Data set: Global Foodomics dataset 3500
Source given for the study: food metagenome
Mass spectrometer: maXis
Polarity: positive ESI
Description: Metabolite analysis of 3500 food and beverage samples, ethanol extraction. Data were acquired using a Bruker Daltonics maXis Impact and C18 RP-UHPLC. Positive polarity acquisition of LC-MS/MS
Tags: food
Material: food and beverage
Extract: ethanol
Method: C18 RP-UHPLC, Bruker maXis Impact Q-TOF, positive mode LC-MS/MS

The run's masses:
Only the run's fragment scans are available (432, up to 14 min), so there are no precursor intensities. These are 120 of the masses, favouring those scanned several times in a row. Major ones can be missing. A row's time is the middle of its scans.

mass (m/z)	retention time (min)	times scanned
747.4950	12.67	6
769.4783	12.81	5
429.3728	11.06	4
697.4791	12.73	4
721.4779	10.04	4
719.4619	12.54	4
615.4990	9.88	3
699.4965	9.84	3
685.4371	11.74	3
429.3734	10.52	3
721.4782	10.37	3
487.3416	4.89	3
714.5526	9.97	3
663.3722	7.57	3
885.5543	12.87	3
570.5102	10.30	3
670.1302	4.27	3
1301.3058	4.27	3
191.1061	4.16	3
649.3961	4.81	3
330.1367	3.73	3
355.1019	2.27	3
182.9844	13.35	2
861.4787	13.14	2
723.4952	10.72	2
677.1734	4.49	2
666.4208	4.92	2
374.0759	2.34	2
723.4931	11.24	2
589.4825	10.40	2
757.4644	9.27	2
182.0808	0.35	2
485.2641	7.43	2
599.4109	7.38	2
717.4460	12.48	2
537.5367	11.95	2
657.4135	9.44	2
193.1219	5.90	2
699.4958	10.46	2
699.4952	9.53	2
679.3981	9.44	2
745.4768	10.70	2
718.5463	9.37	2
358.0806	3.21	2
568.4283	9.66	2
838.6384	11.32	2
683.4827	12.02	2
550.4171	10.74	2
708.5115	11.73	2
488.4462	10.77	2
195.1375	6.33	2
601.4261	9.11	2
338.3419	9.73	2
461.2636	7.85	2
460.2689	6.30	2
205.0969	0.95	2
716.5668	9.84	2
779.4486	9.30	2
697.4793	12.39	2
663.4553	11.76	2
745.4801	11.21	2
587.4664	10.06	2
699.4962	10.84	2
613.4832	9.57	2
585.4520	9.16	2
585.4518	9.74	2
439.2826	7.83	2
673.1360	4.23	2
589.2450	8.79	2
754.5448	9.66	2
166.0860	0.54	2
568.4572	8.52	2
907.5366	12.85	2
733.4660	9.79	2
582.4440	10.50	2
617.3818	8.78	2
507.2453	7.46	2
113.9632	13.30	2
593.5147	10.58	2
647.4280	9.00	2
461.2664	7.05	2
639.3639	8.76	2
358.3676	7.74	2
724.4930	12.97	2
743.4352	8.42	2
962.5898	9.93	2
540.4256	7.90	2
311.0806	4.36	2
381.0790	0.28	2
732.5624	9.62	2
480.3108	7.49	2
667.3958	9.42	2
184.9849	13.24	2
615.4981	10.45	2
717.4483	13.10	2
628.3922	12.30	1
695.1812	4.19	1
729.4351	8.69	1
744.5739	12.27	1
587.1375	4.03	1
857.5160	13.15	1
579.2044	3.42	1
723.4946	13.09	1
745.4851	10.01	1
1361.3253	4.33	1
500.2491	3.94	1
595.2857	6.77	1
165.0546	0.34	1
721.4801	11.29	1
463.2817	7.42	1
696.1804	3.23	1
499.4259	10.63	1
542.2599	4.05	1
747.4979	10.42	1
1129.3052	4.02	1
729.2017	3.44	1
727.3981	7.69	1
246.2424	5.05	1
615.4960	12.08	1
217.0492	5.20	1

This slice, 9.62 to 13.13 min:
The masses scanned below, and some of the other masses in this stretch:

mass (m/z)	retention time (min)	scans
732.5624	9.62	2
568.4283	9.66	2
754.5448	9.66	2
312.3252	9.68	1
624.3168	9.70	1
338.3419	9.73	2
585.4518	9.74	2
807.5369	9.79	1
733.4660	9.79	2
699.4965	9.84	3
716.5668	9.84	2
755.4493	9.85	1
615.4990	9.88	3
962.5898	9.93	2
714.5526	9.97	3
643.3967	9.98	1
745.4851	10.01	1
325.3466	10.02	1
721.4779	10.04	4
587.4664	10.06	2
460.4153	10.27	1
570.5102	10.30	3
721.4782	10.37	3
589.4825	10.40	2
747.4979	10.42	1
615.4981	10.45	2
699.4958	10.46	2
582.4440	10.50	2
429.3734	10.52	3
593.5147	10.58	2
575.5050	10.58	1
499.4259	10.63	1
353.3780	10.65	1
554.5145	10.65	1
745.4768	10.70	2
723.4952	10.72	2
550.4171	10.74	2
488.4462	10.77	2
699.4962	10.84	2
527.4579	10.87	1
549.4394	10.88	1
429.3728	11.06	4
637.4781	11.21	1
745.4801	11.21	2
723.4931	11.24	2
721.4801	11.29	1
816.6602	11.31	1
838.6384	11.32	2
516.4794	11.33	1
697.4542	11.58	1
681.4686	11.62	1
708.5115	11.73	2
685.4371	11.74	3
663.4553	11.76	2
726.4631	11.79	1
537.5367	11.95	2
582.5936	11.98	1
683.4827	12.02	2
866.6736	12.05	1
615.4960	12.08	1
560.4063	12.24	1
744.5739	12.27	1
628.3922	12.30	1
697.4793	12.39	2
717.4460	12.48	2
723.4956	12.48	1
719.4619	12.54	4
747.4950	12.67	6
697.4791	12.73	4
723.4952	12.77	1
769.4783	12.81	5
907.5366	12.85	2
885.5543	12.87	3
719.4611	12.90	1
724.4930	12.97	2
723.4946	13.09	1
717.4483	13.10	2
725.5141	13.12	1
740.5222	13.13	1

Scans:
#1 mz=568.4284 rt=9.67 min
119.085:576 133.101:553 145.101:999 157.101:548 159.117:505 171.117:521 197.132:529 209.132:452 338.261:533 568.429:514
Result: Candidate ion formulas, none certain: C36H59NO2P+ 0.11. Low-mass fragments fit 171.117 C13H15+, 159.117 C12H15+, 157.101 C12H13+, 145.101 C11H13+, 133.101 C10H13+, 119.085 C9H11+.

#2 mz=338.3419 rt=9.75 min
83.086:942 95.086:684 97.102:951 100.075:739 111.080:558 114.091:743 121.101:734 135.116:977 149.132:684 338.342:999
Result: Likely formula C22H43NO ([M+H]+, ion C22H44NO+). Confidence 0.97. Class: Fatty Acyls.
Assigned peaks: m/z 83.086 C6H11+; m/z 95.086 C7H11+; m/z 97.102 C7H13+; m/z 100.075 C5H10NO+; m/z 111.080 C7H11O+; m/z 114.091 C6H12NO+; m/z 121.101 C9H13+; m/z 135.116 C10H15+; m/z 149.132 C11H17+; m/z 338.342 C22H44NO+ precursor

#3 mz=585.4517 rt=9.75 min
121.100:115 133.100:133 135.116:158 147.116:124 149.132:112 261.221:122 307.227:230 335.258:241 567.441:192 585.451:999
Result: The ion is C37H61O5+. Confidence 1.00. Class: Glycerolipids.
Assigned peaks: m/z 121.100 C9H13+; m/z 133.100 C10H13+; m/z 135.116 C10H15+; m/z 147.116 C11H15+; m/z 149.132 C11H17+; m/z 261.221 C18H29O+; m/z 307.227 C19H31O3+; m/z 335.258 C21H35O3+; m/z 567.441 C37H59O4+ (loss of H2O); m/z 585.451 C37H61O5+ precursor

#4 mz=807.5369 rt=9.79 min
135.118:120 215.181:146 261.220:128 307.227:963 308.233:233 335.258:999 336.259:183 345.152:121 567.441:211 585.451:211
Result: Unassigned.

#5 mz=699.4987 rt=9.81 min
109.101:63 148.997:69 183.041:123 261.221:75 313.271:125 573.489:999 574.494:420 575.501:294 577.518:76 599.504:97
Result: [M+H]+ of C39H71O8P; a weak lead is CCC=CCC=CCC=CCCCCCCCC(=O)OC(COC(=O)CCCCCCCCCCCCCCC)COP(=O)(O)OCC or something close to it. Confidence 0.67. Class: Glycerophospholipids.
Assigned peaks: m/z 109.101 C8H13+; m/z 183.041 C5H12O5P+; m/z 261.221 C18H29O+; m/z 573.489 C37H65O4+; m/z 575.501 C37H67O4+; m/z 577.518 C37H69O4+; m/z 599.504 C39H67O4+

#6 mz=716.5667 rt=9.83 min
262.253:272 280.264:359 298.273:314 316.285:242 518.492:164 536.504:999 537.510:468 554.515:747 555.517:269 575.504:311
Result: Likely formula C40H77NO9 ([M+H]+, ion C40H78NO9+). Confidence 0.98. Class: Fatty Acyls.
Assigned peaks: m/z 262.253 C18H32N+; m/z 280.264 C18H34NO+; m/z 298.273 C18H36NO2+; m/z 316.285 C18H38NO3+; m/z 518.492 C34H64NO2+; m/z 536.504 C34H66NO3+; m/z 554.515 C34H68NO4+; m/z 575.504 C37H67O4+

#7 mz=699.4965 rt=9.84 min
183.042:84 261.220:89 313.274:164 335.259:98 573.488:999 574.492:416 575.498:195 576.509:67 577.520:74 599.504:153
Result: [M+H]+ of C39H71O8P; a weak lead is CCC=CCC=CCC=CCCCCCCCC(=O)OC(COC(=O)CCCCCCCCCCCCCCC)COP(=O)(O)OCC or something close to it. Confidence 0.66. Class: Glycerophospholipids.
Assigned peaks: m/z 183.042 C5H12O5P+; m/z 261.220 C18H29O+; m/z 313.274 C19H37O3+; m/z 573.488 C37H65O4+; m/z 577.520 C37H69O4+; m/z 599.504 C39H67O4+

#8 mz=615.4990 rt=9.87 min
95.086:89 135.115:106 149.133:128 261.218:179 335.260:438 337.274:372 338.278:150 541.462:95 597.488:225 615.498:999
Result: The ion is C39H67O5+. Confidence 1.00. Class: Glycerolipids.
Assigned peaks: m/z 95.086 C7H11+; m/z 149.133 C11H17+; m/z 337.274 C21H37O3+; m/z 541.462 C36H61O3+ (loss of C3H6O2); m/z 597.488 C39H65O4+ (loss of H2O); m/z 615.498 C39H67O5+ precursor

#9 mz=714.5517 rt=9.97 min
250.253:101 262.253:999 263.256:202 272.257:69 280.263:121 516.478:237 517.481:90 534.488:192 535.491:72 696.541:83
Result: A weak lead: HexCer 34:2;O3, C40H75NO9, [M+H]+. Confidence 0.53.
Assigned peaks: m/z 250.253 C17H32N+; m/z 262.253 C18H32N+; m/z 272.257 C16H34NO2+; m/z 280.263 C18H34NO+; m/z 516.478 C34H62NO2+; m/z 534.488 C34H64NO3+; m/z 696.541 C40H74NO8+ (loss of H2O)

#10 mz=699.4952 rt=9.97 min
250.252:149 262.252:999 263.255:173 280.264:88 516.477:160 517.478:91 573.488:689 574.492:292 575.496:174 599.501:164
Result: The ion is C39H72O8P+. Confidence 0.92. Class: Glycerophospholipids.
Assigned peaks: m/z 573.488 C37H65O4+; m/z 599.501 C39H67O4+

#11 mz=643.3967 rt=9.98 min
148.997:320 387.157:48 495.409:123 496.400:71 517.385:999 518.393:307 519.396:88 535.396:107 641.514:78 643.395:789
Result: Tentative composition C32H61NaO9P+. Confidence 0.62.
Assigned peaks: m/z 148.997 C2H7NaO4P+; m/z 517.385 C30H54NaO5+; m/z 643.395 C32H61NaO9P+ precursor

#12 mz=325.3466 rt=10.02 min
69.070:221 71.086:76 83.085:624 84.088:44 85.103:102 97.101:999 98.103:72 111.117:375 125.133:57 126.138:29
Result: A weak lead: FOH 22:1, C22H44O, [M+H]+. Confidence 0.68.
Assigned peaks: m/z 69.070 C5H9+; m/z 71.086 C5H11+; m/z 83.085 C6H11+; m/z 97.101 C7H13+; m/z 111.117 C8H15+; m/z 125.133 C9H17+

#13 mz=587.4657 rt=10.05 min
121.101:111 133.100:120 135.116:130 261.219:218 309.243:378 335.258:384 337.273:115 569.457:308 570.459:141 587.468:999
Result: The ion is C37H63O5+. Confidence 0.98. Class: Glycerolipids.
Assigned peaks: m/z 121.101 C9H13+; m/z 133.100 C10H13+; m/z 135.116 C10H15+; m/z 261.219 C18H29O+; m/z 309.243 C19H33O3+; m/z 335.258 C21H35O3+; m/z 337.273 C21H37O3+; m/z 569.457 C37H61O4+ (loss of H2O); m/z 587.468 C37H63O5+ precursor

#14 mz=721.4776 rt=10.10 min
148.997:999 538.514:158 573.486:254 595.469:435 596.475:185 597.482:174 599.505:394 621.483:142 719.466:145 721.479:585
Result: Likely CCC=CCC=CCC=CCCCCCCCC(=O)OC(COC(=O)CCCCCCCCCCCCCCC)COP(=O)(O)OCC or a close isomer (C39H71O8P, [M+Na]+). Confidence 0.89. Class: Glycerophospholipids.
Candidates for C39H71O8P [M+Na]+, with the chance of each: CCC=CCC=CCC=CCCCCCCCC(=O)OC(COC(=O)CCCCCCCCCCCCCCC)COP(=O)(O)OCC (26%); CCCC=CCC=CCCCCCCCC(=O)OC(COC(=O)CCCCCCCC=CCCCCCCCC)COP(=O)(O)OCC (4%); CCC=CCC=CCC=CCCCCCCCCCC(=O)OC(COC(=O)CCCCCCCCCCCCC)COP(=O)(O)OCC (3%); none of these (67%)
Assigned peaks: m/z 148.997 C2H7NaO4P+; m/z 597.482 C37H66NaO4+; m/z 721.479 C39H71NaO8P+ precursor

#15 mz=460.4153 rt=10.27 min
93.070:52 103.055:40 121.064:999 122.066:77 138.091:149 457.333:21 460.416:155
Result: Likely N-Docosanoyltyramine, CCCCCCCCCCCCCCCCCCCCCC(=O)NCCc1ccc(O)cc1 or a close isomer (C30H53NO2, [M+H]+). Confidence 0.83. Class: Phenols.
Candidates for C30H53NO2 [M+H]+, with the chance of each: N-Docosanoyltyramine, CCCCCCCCCCCCCCCCCCCCCC(=O)NCCc1ccc(O)cc1 (50%); none of these (50%)
Assigned peaks: m/z 93.070 C7H9+; m/z 121.064 C8H9O+; m/z 138.091 C8H12NO+; m/z 460.416 C30H54NO2+ precursor

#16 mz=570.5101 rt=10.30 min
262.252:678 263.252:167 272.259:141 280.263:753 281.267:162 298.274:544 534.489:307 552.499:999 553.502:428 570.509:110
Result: Likely formula C34H67NO5 ([M+H]+, ion C34H68NO5+). Confidence 0.99.
Assigned peaks: m/z 262.252 C18H32N+; m/z 272.259 C16H34NO2+; m/z 280.263 C18H34NO+; m/z 298.274 C18H36NO2+; m/z 534.489 C34H64NO3+ (loss of 2 H2O); m/z 552.499 C34H66NO4+ (loss of H2O); m/z 570.509 C34H68NO5+ precursor

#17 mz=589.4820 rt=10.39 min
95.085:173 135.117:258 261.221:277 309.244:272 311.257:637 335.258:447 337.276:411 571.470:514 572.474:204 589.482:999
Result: Likely formula C37H64O5 ([M+H]+, ion C37H65O5+). Confidence 0.96. Class: Glycerolipids.
Assigned peaks: m/z 95.085 C7H11+; m/z 135.117 C10H15+; m/z 261.221 C18H29O+; m/z 311.257 C19H35O3+; m/z 335.258 C21H35O3+; m/z 571.470 C37H63O4+ (loss of H2O); m/z 589.482 C37H65O5+ precursor

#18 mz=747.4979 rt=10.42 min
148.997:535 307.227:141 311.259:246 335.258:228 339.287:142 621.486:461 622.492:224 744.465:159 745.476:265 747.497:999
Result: Tentative composition C43H72O8P+. Confidence 0.51.
Candidates for C43H71O8P [M+H]+, with the chance of each: CCC=CCC=CCC=CCC=CCC=CCC=CCCC(=O)OC(COC(=O)CCCCCCCC=CCCCCCC)COP(=O)(O)OCC (16%); CCC=CCC=CCC=CCC=CCCCCCCC(=O)OC(COC(=O)CCCCCCCC=CCC=CCC=CCC)COP(=O)(O)OCC (6%); CCC=CCC=CCC=CCC=CCCCCCCCCC(=O)OC(COC(=O)CCCCCC=CCC=CCC=CCC)COP(=O)(O)OCC (6%); CCC=CCC=CCC=CCC=CCC=CCCCCCC(=O)OC(COC(=O)CCCCCCCC=CCC=CCCC)COP(=O)(O)OCC (5%); none of these (67%)
Assigned peaks: m/z 307.227 C19H31O3+; m/z 311.259 C19H35O3+; m/z 335.258 C21H35O3+; m/z 339.287 C21H39O3+; m/z 747.497 C43H72O8P+ precursor

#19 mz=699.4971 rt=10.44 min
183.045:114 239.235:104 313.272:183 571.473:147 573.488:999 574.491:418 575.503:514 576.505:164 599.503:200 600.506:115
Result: [M+H]+ of C39H71O8P; a weak lead is CCC=CCC=CCC=CCCCCCCCC(=O)OC(COC(=O)CCCCCCCCCCCCCCC)COP(=O)(O)OCC or something close to it. Confidence 0.65. Class: Glycerophospholipids.
Assigned peaks: m/z 239.235 C16H31O+; m/z 313.272 C19H37O3+; m/z 571.473 C37H63O4+; m/z 573.488 C37H65O4+; m/z 575.503 C37H67O4+; m/z 599.503 C39H67O4+

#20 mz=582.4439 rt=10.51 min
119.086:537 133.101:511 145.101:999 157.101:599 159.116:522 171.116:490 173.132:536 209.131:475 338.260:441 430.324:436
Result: Candidate ion formulas, none certain: C37H61NO2P+ 0.09. Low-mass fragments fit 173.132 C13H17+, 171.116 C13H15+, 159.116 C12H15+, 157.101 C12H13+, 145.101 C11H13+, 133.101 C10H13+, 119.086 C9H11+.

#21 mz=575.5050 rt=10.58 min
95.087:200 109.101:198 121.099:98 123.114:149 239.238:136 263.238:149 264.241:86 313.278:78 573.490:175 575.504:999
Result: Tentative composition C37H67O4+. This scan alone may not settle the call.

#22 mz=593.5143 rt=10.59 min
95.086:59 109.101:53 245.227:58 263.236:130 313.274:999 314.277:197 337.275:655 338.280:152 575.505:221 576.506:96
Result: Tentative composition C37H69O5+.
Assigned peaks: m/z 95.086 C7H11+; m/z 109.101 C8H13+; m/z 245.227 C18H29+; m/z 263.236 C18H31O+; m/z 313.274 C19H37O3+; m/z 337.275 C21H37O3+; m/z 575.505 C37H67O4+ (loss of H2O)

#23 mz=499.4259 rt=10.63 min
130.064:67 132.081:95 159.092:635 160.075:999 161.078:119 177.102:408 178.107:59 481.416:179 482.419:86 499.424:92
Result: Neutral formula C32H54N2O2 ([M+H]+); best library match N-behenoyl-5-hydroxytryptamide, SMILES CCCCCCCCCCCCCCCCCCCCCC(=O)NCCc1c[nH]c2ccc(O)cc12. Branching and double-bond position are not determined by this spectrum. (Organoheterocyclic compounds > Indoles and derivatives).
Assigned peaks: m/z 130.064 C9H8N+; m/z 132.081 C9H10N+; m/z 159.092 C10H11N2+; m/z 160.075 C10H10NO+; m/z 177.102 C10H13N2O+; m/z 481.416 C32H53N2O+ (loss of H2O); m/z 499.424 C32H55N2O2+ precursor

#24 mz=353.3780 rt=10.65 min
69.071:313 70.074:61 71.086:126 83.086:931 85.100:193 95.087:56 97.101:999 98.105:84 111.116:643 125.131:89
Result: Likely formula C24H48O ([M+H]+, ion C24H49O+). Confidence 0.83. Class: Fatty Acyls.
Assigned peaks: m/z 69.071 C5H9+; m/z 71.086 C5H11+; m/z 83.086 C6H11+; m/z 85.100 C6H13+; m/z 97.101 C7H13+; m/z 111.116 C8H15+

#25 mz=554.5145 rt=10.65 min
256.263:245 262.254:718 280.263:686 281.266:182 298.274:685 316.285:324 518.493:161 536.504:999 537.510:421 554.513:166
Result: A weak lead: Cer 34:1;O3, C34H67NO4, [M+H]+. Confidence 0.62.
Assigned peaks: m/z 256.263 C16H34NO+; m/z 262.254 C18H32N+; m/z 280.263 C18H34NO+; m/z 298.274 C18H36NO2+; m/z 316.285 C18H38NO3+; m/z 518.493 C34H64NO2+ (loss of 2 H2O); m/z 536.504 C34H66NO3+ (loss of H2O); m/z 554.513 C34H68NO4+ precursor

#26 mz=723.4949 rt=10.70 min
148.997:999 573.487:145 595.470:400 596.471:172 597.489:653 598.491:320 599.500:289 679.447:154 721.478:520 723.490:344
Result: [M+Na]+ of C39H73O8P; a weak lead is 1-palmitoyl-2-linoleoyl-glycero-3-phosphoethanol, CCCCCC=CCC=CCCCCCCCC(=O)OC(COC(=O)CCCCCCCCCCCCCCC)COP(=O)(O)OCC or something close to it. This scan alone may not settle the call. Confidence 0.70.
Candidates for C39H73O8P [M+Na]+, with the chance of each: 1-palmitoyl-2-linoleoyl-glycero-3-phosphoethanol, CCCCCC=CCC=CCCCCCCCC(=O)OC(COC(=O)CCCCCCCCCCCCCCC)COP(=O)(O)OCC (9%); CCCCC=CCC=CCCCCCCCC(=O)OC(COC(=O)CCCCCCCCCCCCCCCC)COP(=O)(O)OCC (8%); CCCCCC=CCC=CCCCCCCCC(=O)OC(COC(=O)C(C)CCCCCCCCCCCCC)COP(=O)(O)OCC (6%); CCCC=CCC=CCCCCCCCC(=O)OC(COC(=O)CCCCCCCCCCCCCCCCC)COP(=O)(O)OCC (5%); none of these (72%)
Assigned peaks: m/z 148.997 C2H7NaO4P+; m/z 573.487 C37H65O4+; m/z 599.500 C37H68NaO4+; m/z 723.490 C39H73NaO8P+ precursor

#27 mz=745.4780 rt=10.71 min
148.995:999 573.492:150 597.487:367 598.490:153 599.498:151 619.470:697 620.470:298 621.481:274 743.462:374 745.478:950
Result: Elutes with scan 26, and the two masses fit one molecule, C39H73O8P, as [M+Na]+ there and [M+2Na-H]+ here. Going by this scan only: Likely formula C41H71O8P ([M+Na]+, ion C41H71NaO8P+). Confidence 0.92. Class: Glycerophospholipids.
Assigned peaks: m/z 599.498 C37H68NaO4+; m/z 621.481 C39H66NaO4+; m/z 745.478 C41H71NaO8P+ precursor

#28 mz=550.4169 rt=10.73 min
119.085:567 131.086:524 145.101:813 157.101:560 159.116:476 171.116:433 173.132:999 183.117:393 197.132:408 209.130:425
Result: Low-mass fragments fit 173.132 C13H17+, 171.116 C13H15+, 159.116 C12H15+, 157.101 C12H13+, 145.101 C11H13+, 131.086 C10H11+, 119.085 C9H11+.

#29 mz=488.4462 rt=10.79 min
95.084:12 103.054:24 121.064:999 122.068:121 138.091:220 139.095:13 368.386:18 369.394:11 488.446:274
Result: [M+H]+ of C32H57NO2; a weak lead is N-Tetracosanoyltyramine, CCCCCCCCCCCCCCCCCCCCCCCC(=O)NCCc1ccc(O)cc1 or something close to it. Confidence 0.68. Class: Phenols.
Assigned peaks: m/z 121.064 C8H9O+; m/z 138.091 C8H12NO+; m/z 488.446 C32H58NO2+ precursor

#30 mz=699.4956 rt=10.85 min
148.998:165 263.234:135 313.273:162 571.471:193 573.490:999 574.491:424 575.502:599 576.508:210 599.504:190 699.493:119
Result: Tentative composition C39H72O8P+. Another ion of the same compound would help confirm this. Confidence 0.69.
Assigned peaks: m/z 313.273 C19H37O3+; m/z 571.471 C37H63O4+; m/z 575.502 C37H67O4+; m/z 599.504 C39H67O4+; m/z 699.493 C39H72O8P+ precursor

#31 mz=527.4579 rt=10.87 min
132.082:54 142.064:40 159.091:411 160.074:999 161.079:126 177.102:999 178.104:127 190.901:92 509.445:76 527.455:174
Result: Likely N-lignoceroyl-5-hydroxytryptamide, CCCCCCCCCCCCCCCCCCCCCCCC(=O)NCCc1c[nH]c2ccc(O)cc12 or a close isomer (C34H58N2O2, [M+H]+). Confidence 0.79. Class: Indoles and derivatives.
Assigned peaks: m/z 159.091 C10H11N2+; m/z 160.074 C10H10NO+; m/z 177.102 C10H13N2O+; m/z 509.445 C34H57N2O+ (loss of H2O); m/z 527.455 C34H59N2O2+ precursor

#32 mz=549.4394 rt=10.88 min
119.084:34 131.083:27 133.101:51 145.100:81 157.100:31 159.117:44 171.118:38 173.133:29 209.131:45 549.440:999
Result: Comes out with scan 31, and together they fit one molecule, C34H58N2O2, as [M+H]+ there and [M+Na]+ here. Likely N-lignoceroyl-5-hydroxytryptamide, CCCCCCCCCCCCCCCCCCCCCCCC(=O)NCCc1c[nH]c2ccc(O)cc12 or a close isomer (C34H58N2O2, [M+Na]+). Confidence 0.74. Class: Indoles and derivatives. Another ion of the same compound would help confirm this.
Assigned peaks: m/z 119.084 C9H11+; m/z 133.101 C10H13+; m/z 145.100 C11H13+; m/z 157.100 C12H13+; m/z 159.117 C12H15+; m/z 173.133 C13H17+; m/z 549.440 C34H58N2NaO2+ precursor

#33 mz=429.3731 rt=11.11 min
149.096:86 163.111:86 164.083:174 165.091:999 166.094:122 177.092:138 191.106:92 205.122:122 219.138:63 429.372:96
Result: Likely formula C29H48O2 ([M+H]+, ion C29H49O2+). Confidence 0.74. Class: Prenol lipids.
Assigned peaks: m/z 149.096 C10H13O+; m/z 163.111 C11H15O+; m/z 164.083 C10H12O2+•; m/z 165.091 C10H13O2+; m/z 177.092 C11H13O2+; m/z 191.106 C12H15O2+; m/z 205.122 C13H17O2+; m/z 219.138 C14H19O2+; m/z 429.372 C29H49O2+ precursor

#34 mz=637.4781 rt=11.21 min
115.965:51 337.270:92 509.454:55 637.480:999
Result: Likely formula C39H66O5 ([M+Na]+, ion C39H66NaO5+). Confidence 0.74. Class: Glycerolipids. This scan alone may not settle the call.
Assigned peaks: m/z 337.270 C19H38NaO3+; m/z 637.480 C39H66NaO5+ precursor

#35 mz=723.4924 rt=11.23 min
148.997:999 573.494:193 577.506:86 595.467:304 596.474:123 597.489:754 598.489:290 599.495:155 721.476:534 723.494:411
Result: Tentative composition C39H73NaO8P+. Another ion of the same compound would help confirm this. Confidence 0.61.
Assigned peaks: m/z 148.997 C2H7NaO4P+; m/z 598.489 C37H67NaO4+•; m/z 723.494 C39H73NaO8P+ precursor

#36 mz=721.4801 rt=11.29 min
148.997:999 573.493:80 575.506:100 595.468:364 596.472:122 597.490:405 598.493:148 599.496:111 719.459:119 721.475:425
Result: Likely CCC=CCC=CCC=CCCCCCCCC(=O)OC(COC(=O)CCCCCCCCCCCCCCC)COP(=O)(O)OCC or a close isomer (C39H71O8P, [M+Na]+). Confidence 0.89. Class: Glycerophospholipids.
Candidates for C39H71O8P [M+Na]+, with the chance of each: CCC=CCC=CCC=CCCCCCCCC(=O)OC(COC(=O)CCCCCCCCCCCCCCC)COP(=O)(O)OCC (21%); CCCC=CCC=CCCCCCCCC(=O)OC(COC(=O)CCCCCCCC=CCCCCCCCC)COP(=O)(O)OCC (4%); CCC=CCC=CCC=CCCCCCCCCCC(=O)OC(COC(=O)CCCCCCCCCCCCC)COP(=O)(O)OCC (3%); none of these (72%)
Assigned peaks: m/z 148.997 C2H7NaO4P+; m/z 721.475 C39H71NaO8P+ precursor

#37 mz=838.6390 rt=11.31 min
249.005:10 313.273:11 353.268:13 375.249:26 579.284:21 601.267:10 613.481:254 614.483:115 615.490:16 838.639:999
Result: The ion is C46H89NNaO10+. Another ion of the same compound would help confirm this.

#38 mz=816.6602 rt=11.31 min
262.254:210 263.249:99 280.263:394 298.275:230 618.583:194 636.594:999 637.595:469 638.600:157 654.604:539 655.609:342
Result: A weak lead: HexCer 40:1;O4, C46H89NO10, [M+H]+. Confidence 0.67.
Assigned peaks: m/z 280.263 C18H34NO+; m/z 298.275 C18H36NO2+; m/z 618.583 C40H76NO3+; m/z 636.594 C40H78NO4+; m/z 654.604 C40H80NO5+

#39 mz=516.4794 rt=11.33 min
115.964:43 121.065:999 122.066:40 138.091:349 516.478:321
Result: [M+H]+ of C34H61NO2; a weak lead is N-[2-(4-hydroxyphenyl)ethyl]hexacosanamide, CCCCCCCCCCCCCCCCCCCCCCCCCC(=O)NCCc1ccc(O)cc1 or something close to it. Confidence 0.57. Class: Phenols.
Assigned peaks: m/z 121.065 C8H9O+; m/z 138.091 C8H12NO+; m/z 516.478 C34H62NO2+ precursor

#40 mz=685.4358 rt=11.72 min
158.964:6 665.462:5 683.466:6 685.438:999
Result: Tentative composition C42H63NaO4P+. Another ion of the same compound would help confirm this.

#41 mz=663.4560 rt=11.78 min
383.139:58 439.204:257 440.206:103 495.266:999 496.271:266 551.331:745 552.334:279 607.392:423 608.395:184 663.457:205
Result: Neutral formula C42H63O4P ([M+H]+); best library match Tris(2,4-di-tert-butylphenyl)phosphate, SMILES P(=O)(Oc1ccc(C(C)(C)C)cc1C(C)(C)C)(Oc1ccc(C(C)(C)C)cc1C(C)(C)C)Oc1ccc(C(C)(C)C)cc1C(C)(C)C. A positional isomer or stereoisomer could give the same spectrum. (Organic acids and derivatives / Organic phosphoric acids and derivatives).
Assigned peaks: m/z 383.139 C22H24O4P+; m/z 439.204 C26H32O4P+; m/z 495.266 C30H40O4P+; m/z 607.392 C38H56O4P+ (loss of C4H8); m/z 663.457 C42H64O4P+ precursor

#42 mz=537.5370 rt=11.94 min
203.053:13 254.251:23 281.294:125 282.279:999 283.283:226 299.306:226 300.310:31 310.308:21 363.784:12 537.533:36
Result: [M+H]+ of C34H68N2O2; a weak lead is N-[2-(hexadecanoylamino)ethyl]hexadecanamide, CCCCCCCCCCCCCCCC(=O)NCCNC(=O)CCCCCCCCCCCCCCC or something close to it. Confidence 0.68. Class: Fatty Acyls.
Assigned peaks: m/z 281.294 C18H37N2+; m/z 282.279 C18H36NO+; m/z 299.306 C18H39N2O+; m/z 537.533 C34H69N2O2+ precursor

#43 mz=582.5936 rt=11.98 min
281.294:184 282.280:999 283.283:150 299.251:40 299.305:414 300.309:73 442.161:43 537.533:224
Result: Likely N-[2-(hexadecanoylamino)ethyl]octadecanamide, CCCCCCCCCCCCCCCCCC(=O)NCCNC(=O)CCCCCCCCCCCCCCC or a close isomer (C36H72N2O2, [M+NH4]+). Confidence 0.71.
Assigned peaks: m/z 281.294 C18H37N2+; m/z 282.280 C18H36NO+; m/z 299.305 C18H39N2O+; m/z 537.533 C34H69N2O2+ (loss of C2H7N)

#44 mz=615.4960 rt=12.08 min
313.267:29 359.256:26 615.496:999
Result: Tentative composition C37H68NaO5+. This scan alone may not settle the call.

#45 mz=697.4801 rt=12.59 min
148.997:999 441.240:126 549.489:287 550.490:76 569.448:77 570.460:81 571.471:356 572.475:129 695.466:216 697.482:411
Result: [M+Na]+ of C37H71O8P: CCCCCCC=CCCCCCCCC(=O)OC(COC(=O)CCCCCCCCCCCCCCC)COP(=O)(O)OCC, or an isomer much like it. Confidence 0.90. Class: Glycerophospholipids.
Candidates for C37H71O8P [M+Na]+, with the chance of each: CCCCCCC=CCCCCCCCC(=O)OC(COC(=O)CCCCCCCCCCCCCCC)COP(=O)(O)OCC (40%); CCCCCCCCC=CCCCCCCCC(=O)OC(COC(=O)CCCCCCCCCCCCC)COP(=O)(O)OCC (6%); CCCCC=CCCCCCCCC(=O)OC(COC(=O)CCCCCCCCCCCCCCCCC)COP(=O)(O)OCC (5%); CCCCCC=CCCCCCCCC(=O)OC(COC(=O)CCCCCCCCCCCCCCCC)COP(=O)(O)OCC (3%); none of these (46%)
Assigned peaks: m/z 148.997 C2H7NaO4P+; m/z 549.489 C35H65O4+; m/z 571.471 C35H64NaO4+; m/z 697.482 C37H71NaO8P+ precursor

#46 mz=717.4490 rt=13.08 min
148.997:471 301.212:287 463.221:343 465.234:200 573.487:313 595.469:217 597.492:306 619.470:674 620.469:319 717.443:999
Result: Likely formula C39H67O8P ([M+Na]+, ion C39H67NaO8P+). Confidence 0.84. Class: Glycerophospholipids.
Candidates for C39H67O8P [M+Na]+, with the chance of each: CCC=CCC=CCC=CCCCCCCCC(=O)OC(COC(=O)CCCCCCCC=CCC=CCCC)COP(=O)(O)OCC (17%); none of these (83%)
Assigned peaks: m/z 148.997 C2H7NaO4P+; m/z 301.212 C18H30NaO2+; m/z 465.234 C23H39NaO6P+; m/z 595.469 C37H64NaO4+; m/z 619.470 C39H64NaO4+ (loss of H3PO4); m/z 717.443 C39H67NaO8P+ precursor

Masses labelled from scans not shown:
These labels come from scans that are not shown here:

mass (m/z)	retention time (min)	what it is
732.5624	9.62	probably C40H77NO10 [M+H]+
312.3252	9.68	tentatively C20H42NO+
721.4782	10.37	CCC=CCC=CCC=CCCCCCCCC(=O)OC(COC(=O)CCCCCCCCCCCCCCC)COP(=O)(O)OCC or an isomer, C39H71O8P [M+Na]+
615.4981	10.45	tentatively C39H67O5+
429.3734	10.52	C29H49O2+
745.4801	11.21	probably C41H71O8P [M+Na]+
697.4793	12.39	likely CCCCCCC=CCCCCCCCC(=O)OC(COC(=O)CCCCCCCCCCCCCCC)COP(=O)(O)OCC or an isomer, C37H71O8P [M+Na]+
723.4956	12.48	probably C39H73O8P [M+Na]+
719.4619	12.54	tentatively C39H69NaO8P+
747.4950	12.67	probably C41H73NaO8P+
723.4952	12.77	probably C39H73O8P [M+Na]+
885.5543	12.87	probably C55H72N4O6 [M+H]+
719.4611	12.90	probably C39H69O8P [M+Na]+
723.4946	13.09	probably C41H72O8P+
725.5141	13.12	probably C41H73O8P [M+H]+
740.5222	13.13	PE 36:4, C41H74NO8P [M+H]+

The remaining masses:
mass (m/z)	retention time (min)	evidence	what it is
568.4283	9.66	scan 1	no label
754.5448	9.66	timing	probably [M+Na]+ of the molecule that gives 732.5624 (C40H77NO10)
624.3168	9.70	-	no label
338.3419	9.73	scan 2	probably C22H43NO [M+H]+
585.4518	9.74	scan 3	C37H61O5+
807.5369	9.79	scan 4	no label
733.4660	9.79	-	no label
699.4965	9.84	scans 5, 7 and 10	tentatively CCC=CCC=CCC=CCCCCCCCC(=O)OC(COC(=O)CCCCCCCCCCCCCCC)COP(=O)(O)OCC or an isomer, C39H71O8P [M+H]+
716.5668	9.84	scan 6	probably C40H77NO9 [M+H]+
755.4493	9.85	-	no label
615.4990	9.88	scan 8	C39H67O5+
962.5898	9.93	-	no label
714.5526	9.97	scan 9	tentatively HexCer 34:2;O3, C40H75NO9 [M+H]+
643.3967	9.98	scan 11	tentatively C32H61NaO9P+
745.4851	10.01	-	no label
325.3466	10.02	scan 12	tentatively FOH 22:1, C22H44O [M+H]+
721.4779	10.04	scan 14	likely CCC=CCC=CCC=CCCCCCCCC(=O)OC(COC(=O)CCCCCCCCCCCCCCC)COP(=O)(O)OCC or an isomer, C39H71O8P [M+Na]+
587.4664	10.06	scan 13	C37H63O5+
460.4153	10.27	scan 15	likely N-Docosanoyltyramine or an isomer, C30H53NO2 [M+H]+
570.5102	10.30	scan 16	probably C34H67NO5 [M+H]+
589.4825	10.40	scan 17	probably C37H64O5 [M+H]+
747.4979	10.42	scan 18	tentatively C43H72O8P+
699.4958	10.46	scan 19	tentatively CCC=CCC=CCC=CCCCCCCCC(=O)OC(COC(=O)CCCCCCCCCCCCCCC)COP(=O)(O)OCC or an isomer, C39H71O8P [M+H]+
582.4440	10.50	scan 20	no label
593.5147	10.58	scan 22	tentatively C37H69O5+
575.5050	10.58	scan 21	tentatively C37H67O4+
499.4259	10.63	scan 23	putatively N-behenoyl-5-hydroxytryptamide or an isomer, C32H54N2O2 [M+H]+
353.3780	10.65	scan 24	probably C24H48O [M+H]+
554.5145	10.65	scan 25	tentatively Cer 34:1;O3, C34H67NO4 [M+H]+
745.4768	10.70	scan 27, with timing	probably C41H71O8P [M+Na]+, though it may just be [M+2Na-H]+ of the molecule that gives 723.4952 (C39H73O8P)
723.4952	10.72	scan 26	tentatively 1-palmitoyl-2-linoleoyl-glycero-3-phosphoethanol or an isomer, C39H73O8P [M+Na]+
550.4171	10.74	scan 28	no label
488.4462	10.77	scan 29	tentatively N-Tetracosanoyltyramine or an isomer, C32H57NO2 [M+H]+
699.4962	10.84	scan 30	tentatively C39H72O8P+
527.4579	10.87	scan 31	likely N-lignoceroyl-5-hydroxytryptamide or an isomer, C34H58N2O2 [M+H]+
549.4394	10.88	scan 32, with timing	probably [M+Na]+ of the molecule that gives 527.4579 (likely N-lignoceroyl-5-hydroxytryptamide or an isomer)
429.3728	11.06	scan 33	probably C29H48O2 [M+H]+
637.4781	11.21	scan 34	probably C39H66O5 [M+Na]+
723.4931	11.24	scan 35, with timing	tentatively C39H73NaO8P+, though it may just be [M+H]+ of the molecule that gives 745.4801 (C41H71O8P)
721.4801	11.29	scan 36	likely CCC=CCC=CCC=CCCCCCCCC(=O)OC(COC(=O)CCCCCCCCCCCCCCC)COP(=O)(O)OCC or an isomer, C39H71O8P [M+Na]+
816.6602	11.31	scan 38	tentatively HexCer 40:1;O4, C46H89NO10 [M+H]+
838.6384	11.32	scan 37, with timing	probably [M+Na]+ of the molecule that gives 816.6602 (tentatively HexCer 40:1;O4)
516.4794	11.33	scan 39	tentatively N-[2-(4-hydroxyphenyl)ethyl]hexacosanamide or an isomer, C34H61NO2 [M+H]+
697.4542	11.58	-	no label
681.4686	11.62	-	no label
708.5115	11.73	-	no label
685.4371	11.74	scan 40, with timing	probably [M+Na]+ of the molecule that gives 663.4553 (putatively Tris(2,4-di-tert-butylphenyl)phosphate), usually a lab contaminant
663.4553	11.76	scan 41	putatively Tris(2,4-di-tert-butylphenyl)phosphate, C42H63O4P [M+H]+, usually a lab contaminant
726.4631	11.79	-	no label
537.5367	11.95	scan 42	tentatively N-[2-(hexadecanoylamino)ethyl]hexadecanamide or an isomer, C34H68N2O2 [M+H]+, usually a lab contaminant
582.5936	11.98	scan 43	likely N-[2-(hexadecanoylamino)ethyl]octadecanamide or an isomer, C36H72N2O2 [M+NH4]+, usually a lab contaminant
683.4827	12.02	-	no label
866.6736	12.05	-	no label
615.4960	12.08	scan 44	tentatively C37H68NaO5+
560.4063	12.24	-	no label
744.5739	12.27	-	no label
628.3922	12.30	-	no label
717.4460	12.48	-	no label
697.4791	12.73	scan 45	CCCCCCC=CCCCCCCCC(=O)OC(COC(=O)CCCCCCCCCCCCCCC)COP(=O)(O)OCC or an isomer, C37H71O8P [M+Na]+
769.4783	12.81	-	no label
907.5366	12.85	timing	probably [M+Na]+ of the molecule that gives 885.5543 (C55H72N4O6)
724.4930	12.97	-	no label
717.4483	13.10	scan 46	probably C39H67O8P [M+Na]+

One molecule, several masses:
- At 9.62 min, 2 masses probably come from one molecule, C40H77NO10: 732.5624 [M+H]+ and 754.5448 [M+Na]+.
- At 10.87 min, 2 masses probably come from one molecule, likely N-lignoceroyl-5-hydroxytryptamide or an isomer (C34H58N2O2): 527.4579 [M+H]+ and 549.4394 [M+Na]+.
- At 11.31 min, 2 masses probably come from one molecule, tentatively HexCer 40:1;O4 (C46H89NO10): 816.6602 [M+H]+ and 838.6384 [M+Na]+.
- At 11.76 min, 2 masses probably come from one molecule, putatively Tris(2,4-di-tert-butylphenyl)phosphate (C42H63O4P), usually a lab contaminant: 663.4553 [M+H]+ and 685.4371 [M+Na]+.
- At 12.87 min, 2 masses probably come from one molecule, C55H72N4O6: 885.5543 [M+H]+ and 907.5366 [M+Na]+.